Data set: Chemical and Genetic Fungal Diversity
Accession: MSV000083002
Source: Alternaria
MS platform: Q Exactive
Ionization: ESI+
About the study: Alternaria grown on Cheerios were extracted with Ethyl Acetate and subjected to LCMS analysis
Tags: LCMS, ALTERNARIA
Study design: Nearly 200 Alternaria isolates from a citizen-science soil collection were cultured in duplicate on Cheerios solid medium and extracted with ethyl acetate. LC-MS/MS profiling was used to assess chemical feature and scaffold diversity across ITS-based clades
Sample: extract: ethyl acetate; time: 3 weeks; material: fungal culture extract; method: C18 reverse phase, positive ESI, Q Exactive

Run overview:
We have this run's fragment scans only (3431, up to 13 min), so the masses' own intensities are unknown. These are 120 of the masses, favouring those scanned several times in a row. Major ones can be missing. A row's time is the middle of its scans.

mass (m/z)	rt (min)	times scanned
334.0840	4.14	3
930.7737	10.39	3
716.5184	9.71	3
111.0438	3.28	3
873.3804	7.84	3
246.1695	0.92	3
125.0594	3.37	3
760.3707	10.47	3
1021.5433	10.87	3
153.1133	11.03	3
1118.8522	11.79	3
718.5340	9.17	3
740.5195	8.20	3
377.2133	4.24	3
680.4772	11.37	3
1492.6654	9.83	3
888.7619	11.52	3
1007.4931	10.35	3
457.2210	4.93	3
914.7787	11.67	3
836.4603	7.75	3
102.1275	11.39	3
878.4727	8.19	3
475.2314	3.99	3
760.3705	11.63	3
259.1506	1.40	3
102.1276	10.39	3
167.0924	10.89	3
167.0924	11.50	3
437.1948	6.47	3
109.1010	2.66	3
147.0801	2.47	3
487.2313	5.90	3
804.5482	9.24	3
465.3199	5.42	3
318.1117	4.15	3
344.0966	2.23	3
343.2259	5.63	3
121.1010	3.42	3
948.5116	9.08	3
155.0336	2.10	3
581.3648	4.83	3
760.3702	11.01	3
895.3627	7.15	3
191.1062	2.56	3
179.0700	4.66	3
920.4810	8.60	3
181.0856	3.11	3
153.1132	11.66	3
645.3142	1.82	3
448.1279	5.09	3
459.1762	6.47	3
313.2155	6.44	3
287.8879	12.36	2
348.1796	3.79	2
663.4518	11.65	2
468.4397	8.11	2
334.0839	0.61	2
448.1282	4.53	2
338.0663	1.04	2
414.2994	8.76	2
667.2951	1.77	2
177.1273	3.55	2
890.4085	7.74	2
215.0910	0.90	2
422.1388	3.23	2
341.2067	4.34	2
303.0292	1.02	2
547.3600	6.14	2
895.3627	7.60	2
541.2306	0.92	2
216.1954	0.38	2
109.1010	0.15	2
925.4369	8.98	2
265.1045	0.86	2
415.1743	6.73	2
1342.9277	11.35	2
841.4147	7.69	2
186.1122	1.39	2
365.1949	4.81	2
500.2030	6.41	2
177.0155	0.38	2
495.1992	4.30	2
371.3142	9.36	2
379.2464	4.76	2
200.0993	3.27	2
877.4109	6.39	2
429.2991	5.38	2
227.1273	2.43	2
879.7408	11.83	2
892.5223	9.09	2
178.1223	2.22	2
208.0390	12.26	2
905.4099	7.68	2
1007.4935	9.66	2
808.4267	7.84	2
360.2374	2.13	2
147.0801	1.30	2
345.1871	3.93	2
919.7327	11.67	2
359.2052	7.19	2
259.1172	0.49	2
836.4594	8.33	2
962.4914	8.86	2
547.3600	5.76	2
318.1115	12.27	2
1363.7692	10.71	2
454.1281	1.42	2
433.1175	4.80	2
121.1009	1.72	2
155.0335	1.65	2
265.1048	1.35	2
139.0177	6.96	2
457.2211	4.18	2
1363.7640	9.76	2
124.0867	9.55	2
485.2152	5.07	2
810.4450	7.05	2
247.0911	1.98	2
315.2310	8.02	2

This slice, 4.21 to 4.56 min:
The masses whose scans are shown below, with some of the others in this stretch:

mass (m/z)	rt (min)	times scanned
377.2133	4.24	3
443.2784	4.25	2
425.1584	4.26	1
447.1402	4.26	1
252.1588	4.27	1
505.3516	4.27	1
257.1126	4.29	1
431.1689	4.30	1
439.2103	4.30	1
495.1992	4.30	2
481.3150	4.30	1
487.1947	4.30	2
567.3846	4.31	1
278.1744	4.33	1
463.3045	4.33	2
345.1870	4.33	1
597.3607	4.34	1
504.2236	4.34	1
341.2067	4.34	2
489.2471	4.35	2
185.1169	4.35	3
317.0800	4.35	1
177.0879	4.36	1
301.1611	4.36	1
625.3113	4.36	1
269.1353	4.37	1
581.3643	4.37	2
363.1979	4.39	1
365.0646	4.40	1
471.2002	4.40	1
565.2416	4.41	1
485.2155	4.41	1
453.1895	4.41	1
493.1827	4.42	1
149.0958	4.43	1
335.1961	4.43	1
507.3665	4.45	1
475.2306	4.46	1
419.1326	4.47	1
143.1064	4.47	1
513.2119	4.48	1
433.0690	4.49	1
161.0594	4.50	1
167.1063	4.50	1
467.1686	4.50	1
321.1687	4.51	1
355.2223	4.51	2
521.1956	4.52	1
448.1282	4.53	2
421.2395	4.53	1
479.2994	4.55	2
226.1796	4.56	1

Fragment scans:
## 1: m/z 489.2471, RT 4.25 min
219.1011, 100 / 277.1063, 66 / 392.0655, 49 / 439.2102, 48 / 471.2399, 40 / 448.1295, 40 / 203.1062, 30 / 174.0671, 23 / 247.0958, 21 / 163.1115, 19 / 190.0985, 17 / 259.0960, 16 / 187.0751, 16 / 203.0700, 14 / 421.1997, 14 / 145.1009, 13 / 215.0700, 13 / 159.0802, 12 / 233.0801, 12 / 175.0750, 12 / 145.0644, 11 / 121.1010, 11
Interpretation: Ion C25H38NaO8+, likely [M+Na]+ of C25H38O8; structure open. A better scan would help confirm this.

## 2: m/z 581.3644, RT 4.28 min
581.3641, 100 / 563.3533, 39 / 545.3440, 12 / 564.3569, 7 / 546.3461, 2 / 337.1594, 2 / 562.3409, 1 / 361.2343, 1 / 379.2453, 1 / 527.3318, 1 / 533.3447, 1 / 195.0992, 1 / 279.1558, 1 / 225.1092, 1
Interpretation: Ion C30H54NaO9+, likely [M+Na]+ of C30H54O9; structure open.

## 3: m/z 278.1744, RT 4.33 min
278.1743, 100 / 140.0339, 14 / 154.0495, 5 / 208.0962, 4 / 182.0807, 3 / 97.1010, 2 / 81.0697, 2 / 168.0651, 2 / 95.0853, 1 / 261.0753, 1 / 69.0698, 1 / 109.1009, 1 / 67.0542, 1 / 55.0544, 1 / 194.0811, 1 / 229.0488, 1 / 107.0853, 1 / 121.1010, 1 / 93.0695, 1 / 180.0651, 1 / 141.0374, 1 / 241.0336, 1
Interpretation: Ion C16H24NO3+, likely [M+H]+ of C16H23NO3; structure open.
Ranked candidates for C16H23NO3 [M+H]+: Cordypyridone B, C=CC1(C)CC(C)CC(C)C1c1c(O)ccn(O)c1=O: 33% | CC1CC(C)C2c3c(ccn(O)c3=O)OC(C)C2(C)C1: 16% | C=CCC1CC(C)CC(C)C1c1c(O)ccn(O)c1=O: 12% | Hypocrellutin A, CC1CC(C)C2c3c(ccn(O)c3=O)OC(C)(C1)C2C: 10% | none of these: 29%

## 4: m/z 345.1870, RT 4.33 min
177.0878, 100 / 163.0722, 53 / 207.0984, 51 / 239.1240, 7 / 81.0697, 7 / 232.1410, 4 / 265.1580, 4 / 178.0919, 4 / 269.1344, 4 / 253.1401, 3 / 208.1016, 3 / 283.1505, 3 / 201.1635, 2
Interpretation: The ion is C13H25N6O5+. This ion alone may not settle the call.

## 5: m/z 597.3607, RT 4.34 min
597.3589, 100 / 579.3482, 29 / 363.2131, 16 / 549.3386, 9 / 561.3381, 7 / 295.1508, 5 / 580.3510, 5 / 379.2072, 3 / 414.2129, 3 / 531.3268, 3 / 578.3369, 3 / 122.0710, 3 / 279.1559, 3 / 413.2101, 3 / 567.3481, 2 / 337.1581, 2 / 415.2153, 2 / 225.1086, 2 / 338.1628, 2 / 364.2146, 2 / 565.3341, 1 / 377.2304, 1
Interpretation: Ion C30H54NaO10+, likely [M+Na]+ of C30H54O10; structure open.

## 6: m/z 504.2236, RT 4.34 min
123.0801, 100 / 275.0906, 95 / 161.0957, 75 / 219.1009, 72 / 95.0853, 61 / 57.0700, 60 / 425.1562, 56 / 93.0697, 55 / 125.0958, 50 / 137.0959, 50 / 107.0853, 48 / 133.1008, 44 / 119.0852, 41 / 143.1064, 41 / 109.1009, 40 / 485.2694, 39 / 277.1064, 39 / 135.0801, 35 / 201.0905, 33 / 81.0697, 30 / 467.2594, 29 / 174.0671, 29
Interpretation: Small ions: 125.0958 C8H13O+, 123.0801 C8H11O+, 95.0853 C7H11+, 93.0697 C7H9+, 57.0700 C4H9+.

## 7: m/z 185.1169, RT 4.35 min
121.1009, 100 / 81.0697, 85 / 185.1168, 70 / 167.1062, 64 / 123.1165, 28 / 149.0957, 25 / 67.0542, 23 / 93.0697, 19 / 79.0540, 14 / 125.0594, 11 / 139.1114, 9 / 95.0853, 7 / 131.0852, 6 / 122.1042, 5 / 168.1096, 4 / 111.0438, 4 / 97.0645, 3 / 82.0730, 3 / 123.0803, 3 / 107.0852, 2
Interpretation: Ion C10H17O3+, likely [M+H]+ of C10H16O3; structure open.

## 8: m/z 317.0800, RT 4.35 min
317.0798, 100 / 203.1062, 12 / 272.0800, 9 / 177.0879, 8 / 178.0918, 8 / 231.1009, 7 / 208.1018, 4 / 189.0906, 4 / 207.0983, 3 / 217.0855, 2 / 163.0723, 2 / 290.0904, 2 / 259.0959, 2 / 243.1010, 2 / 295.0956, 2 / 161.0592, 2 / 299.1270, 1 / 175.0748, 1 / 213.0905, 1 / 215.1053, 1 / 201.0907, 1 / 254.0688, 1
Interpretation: Ion formula probably C20H13O4+. This ion alone may not settle the call.

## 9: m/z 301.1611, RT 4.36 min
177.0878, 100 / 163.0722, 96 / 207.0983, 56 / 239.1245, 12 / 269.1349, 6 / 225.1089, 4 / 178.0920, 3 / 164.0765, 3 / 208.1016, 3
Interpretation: Ion C11H21N6O4+, likely [M+H]+ of C11H20N6O4; structure open.
Ranked candidates: COCNc1nc(N(CO)COC)nc(N(CO)COC)n1 as [M+H-H2O]+: 18% | COCNc1nc(NC(C)=O)nc(N(COC)COC)n1 as [M+H]+: 7% | COCN(CO)c1nc(NCO)nc(N(COC)COC)n1 as [M+H-H2O]+: 6% | COCNc1nc(N(C)COC)nc(N(C=O)COC)n1 as [M+H]+: 4% | none of these: 65%

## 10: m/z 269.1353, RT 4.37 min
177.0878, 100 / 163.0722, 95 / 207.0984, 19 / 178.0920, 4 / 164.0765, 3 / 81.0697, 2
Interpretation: Tentative formulas, best first: C12H22NaO5+ 0.08.

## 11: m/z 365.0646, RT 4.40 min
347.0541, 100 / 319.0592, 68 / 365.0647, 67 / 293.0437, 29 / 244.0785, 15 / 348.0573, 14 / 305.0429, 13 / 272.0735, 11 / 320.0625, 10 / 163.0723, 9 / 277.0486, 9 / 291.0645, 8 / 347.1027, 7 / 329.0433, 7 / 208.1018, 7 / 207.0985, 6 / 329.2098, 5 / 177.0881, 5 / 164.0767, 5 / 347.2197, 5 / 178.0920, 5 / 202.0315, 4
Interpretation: Mass differences fit H2O to 347.0541, CH2O2 to 319.0592, C2H4O2 to 305.0429. The ion is C20H13O7+. A better scan would help confirm this.

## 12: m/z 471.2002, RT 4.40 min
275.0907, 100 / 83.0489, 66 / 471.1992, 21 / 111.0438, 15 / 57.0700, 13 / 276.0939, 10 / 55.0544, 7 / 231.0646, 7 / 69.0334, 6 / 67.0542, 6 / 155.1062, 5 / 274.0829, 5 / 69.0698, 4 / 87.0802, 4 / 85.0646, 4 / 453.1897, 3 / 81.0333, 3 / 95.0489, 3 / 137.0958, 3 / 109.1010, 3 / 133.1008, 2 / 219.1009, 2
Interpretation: Assigned product ions: 275.0907 C15H15O5+, 231.0646 C13H11O4+, 111.0438 C6H7O2+, 83.0489 C5H7O+, 57.0700 C4H9+, 55.0544 C4H7+. The ion is C26H31O8+.

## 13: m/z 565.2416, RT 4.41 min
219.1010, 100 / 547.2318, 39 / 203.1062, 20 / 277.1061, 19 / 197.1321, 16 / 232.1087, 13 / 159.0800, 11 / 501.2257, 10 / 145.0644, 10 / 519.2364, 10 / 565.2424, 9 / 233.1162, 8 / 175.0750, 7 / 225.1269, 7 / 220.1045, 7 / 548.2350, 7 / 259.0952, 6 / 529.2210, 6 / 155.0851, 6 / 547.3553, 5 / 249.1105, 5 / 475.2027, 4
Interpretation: Ion formula probably C32H37O9+.

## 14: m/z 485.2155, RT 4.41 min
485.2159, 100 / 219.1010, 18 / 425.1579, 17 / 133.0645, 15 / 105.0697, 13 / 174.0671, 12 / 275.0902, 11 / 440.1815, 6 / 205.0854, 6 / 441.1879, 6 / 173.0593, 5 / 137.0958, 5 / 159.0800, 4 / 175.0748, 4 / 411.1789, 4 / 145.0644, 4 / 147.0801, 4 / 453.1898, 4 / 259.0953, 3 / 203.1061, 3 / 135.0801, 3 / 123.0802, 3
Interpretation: Assigned product ions: 425.1579 C24H25O7+, 219.1010 C13H15O3+, 133.0645 C9H9O+. The ion is C27H33O8+.

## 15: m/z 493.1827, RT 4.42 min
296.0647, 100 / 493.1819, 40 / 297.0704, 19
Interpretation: Ion C26H30NaO8+, likely [M+Na]+ of C26H30O8; structure open. This ion alone may not settle the call.

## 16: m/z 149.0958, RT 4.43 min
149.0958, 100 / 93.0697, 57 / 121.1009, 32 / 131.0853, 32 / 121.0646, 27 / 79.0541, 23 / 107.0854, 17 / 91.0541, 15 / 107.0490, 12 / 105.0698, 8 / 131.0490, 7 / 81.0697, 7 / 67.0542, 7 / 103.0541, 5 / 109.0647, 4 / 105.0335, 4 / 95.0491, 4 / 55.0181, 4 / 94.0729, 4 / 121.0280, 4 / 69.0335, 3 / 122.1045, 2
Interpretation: The ion is C10H13O+.

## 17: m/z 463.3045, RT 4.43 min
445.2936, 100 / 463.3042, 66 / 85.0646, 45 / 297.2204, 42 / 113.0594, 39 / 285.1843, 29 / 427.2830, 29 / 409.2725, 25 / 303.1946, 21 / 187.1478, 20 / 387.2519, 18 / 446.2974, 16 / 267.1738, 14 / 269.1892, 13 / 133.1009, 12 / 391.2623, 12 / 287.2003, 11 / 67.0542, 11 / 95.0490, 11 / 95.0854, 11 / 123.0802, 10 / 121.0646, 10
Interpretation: The ion is C27H43O6+.

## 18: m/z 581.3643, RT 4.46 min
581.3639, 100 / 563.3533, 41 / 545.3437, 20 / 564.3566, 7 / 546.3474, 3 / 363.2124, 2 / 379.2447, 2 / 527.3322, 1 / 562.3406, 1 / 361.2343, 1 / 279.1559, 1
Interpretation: Fragments: 563.3533 C30H52NaO8+, 363.2124 C19H32NaO5+. Ion C30H54NaO9+, likely [M+Na]+ of C30H54O9; structure open.

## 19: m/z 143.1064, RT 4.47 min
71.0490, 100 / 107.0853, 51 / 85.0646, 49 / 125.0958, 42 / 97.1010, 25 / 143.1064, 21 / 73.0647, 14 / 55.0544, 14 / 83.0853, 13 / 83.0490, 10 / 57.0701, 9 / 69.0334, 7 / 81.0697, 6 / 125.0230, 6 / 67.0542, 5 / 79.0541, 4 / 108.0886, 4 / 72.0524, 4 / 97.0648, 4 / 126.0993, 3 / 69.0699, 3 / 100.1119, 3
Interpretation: Peaks explained: 125.0958 C8H13O+, 107.0853 C8H11+, 85.0646 C5H9O+, 71.0490 C4H7O+. The ion is C8H15O2+.

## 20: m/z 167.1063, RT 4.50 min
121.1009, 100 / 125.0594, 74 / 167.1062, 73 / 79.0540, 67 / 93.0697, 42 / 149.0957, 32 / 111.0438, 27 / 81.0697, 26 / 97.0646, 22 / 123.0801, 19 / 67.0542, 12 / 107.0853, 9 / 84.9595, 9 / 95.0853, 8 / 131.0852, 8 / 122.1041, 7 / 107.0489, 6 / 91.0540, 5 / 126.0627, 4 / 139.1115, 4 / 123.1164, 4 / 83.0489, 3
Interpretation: The ion is C10H15O2+.

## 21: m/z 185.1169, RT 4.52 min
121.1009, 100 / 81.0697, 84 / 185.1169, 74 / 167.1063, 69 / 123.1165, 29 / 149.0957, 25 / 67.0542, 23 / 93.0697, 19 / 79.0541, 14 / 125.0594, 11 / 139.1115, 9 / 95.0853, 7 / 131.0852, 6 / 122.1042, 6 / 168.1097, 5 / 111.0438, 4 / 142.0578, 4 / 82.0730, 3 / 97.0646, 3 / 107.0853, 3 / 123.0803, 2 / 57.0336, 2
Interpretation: Peaks explained: 167.1063 C10H15O2+, 81.0697 C6H9+. The ion is C10H17O3+.

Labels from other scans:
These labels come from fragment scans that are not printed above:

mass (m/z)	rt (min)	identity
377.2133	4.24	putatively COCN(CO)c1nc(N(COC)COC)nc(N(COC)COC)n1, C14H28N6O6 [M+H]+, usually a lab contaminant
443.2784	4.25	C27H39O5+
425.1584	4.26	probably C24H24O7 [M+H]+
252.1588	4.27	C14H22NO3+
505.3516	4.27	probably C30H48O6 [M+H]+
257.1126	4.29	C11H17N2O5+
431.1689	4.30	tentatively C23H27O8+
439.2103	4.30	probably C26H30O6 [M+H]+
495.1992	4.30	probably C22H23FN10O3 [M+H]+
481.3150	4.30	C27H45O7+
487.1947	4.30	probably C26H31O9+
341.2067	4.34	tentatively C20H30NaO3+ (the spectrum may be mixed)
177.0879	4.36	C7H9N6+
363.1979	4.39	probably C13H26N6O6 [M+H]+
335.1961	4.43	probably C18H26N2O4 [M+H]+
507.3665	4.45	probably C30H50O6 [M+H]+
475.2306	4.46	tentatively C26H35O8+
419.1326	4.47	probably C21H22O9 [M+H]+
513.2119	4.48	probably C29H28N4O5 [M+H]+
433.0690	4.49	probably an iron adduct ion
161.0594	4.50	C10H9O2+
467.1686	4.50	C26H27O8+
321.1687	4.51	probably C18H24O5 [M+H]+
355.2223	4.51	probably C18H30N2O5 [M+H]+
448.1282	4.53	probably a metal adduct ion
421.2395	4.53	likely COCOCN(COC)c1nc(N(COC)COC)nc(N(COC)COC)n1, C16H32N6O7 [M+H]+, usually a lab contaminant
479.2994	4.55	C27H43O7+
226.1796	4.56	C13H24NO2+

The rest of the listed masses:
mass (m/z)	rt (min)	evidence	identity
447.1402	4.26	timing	probably [M+Na]+ of the molecule that gives 425.1584 (C24H24O7)
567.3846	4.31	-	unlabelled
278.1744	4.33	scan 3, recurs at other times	probably C16H23NO3 [M+H]+ (perhaps background, or a peak's tail)
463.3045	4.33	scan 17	C27H43O6+
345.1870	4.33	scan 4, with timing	probably [M+H-H2O]+ of the molecule that gives 363.1979 (C13H26N6O6)
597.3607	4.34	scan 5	probably C30H54O10 [M+Na]+
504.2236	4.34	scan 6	unlabelled
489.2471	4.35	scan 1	probably C25H38O8 [M+Na]+
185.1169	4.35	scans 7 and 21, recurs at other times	probably C10H16O3 [M+H]+ (perhaps background, or a peak's tail)
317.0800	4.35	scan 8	tentatively C20H13O4+
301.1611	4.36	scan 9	probably C11H20N6O4 [M+H]+
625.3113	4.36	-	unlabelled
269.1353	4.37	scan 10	unlabelled
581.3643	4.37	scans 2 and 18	probably C30H54O9 [M+Na]+
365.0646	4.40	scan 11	probably C20H13O7+
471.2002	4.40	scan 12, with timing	probably [M+H]+ of the molecule that gives 493.1827 (C26H30O8)
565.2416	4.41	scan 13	tentatively C32H37O9+
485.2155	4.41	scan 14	C27H33O8+
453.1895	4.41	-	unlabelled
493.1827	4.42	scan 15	probably C26H30O8 [M+Na]+
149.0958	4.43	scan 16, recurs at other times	C10H13O+ (perhaps background, or a peak's tail)
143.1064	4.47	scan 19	C8H15O2+
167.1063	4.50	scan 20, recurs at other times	C10H15O2+ (perhaps background, or a peak's tail)
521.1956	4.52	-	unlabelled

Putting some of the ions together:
- At 4.26 min, 2 masses probably come from one molecule, C24H24O7: 425.1584 [M+H]+ and 447.1402 [M+Na]+.
- At 4.39 min, 2 masses probably come from one molecule, C13H26N6O6: 363.1979 [M+H]+ and 345.1870 [M+H-H2O]+.
- At 4.42 min, 2 masses probably come from one molecule, C26H30O8: 493.1827 [M+Na]+ and 471.2002 [M+H]+.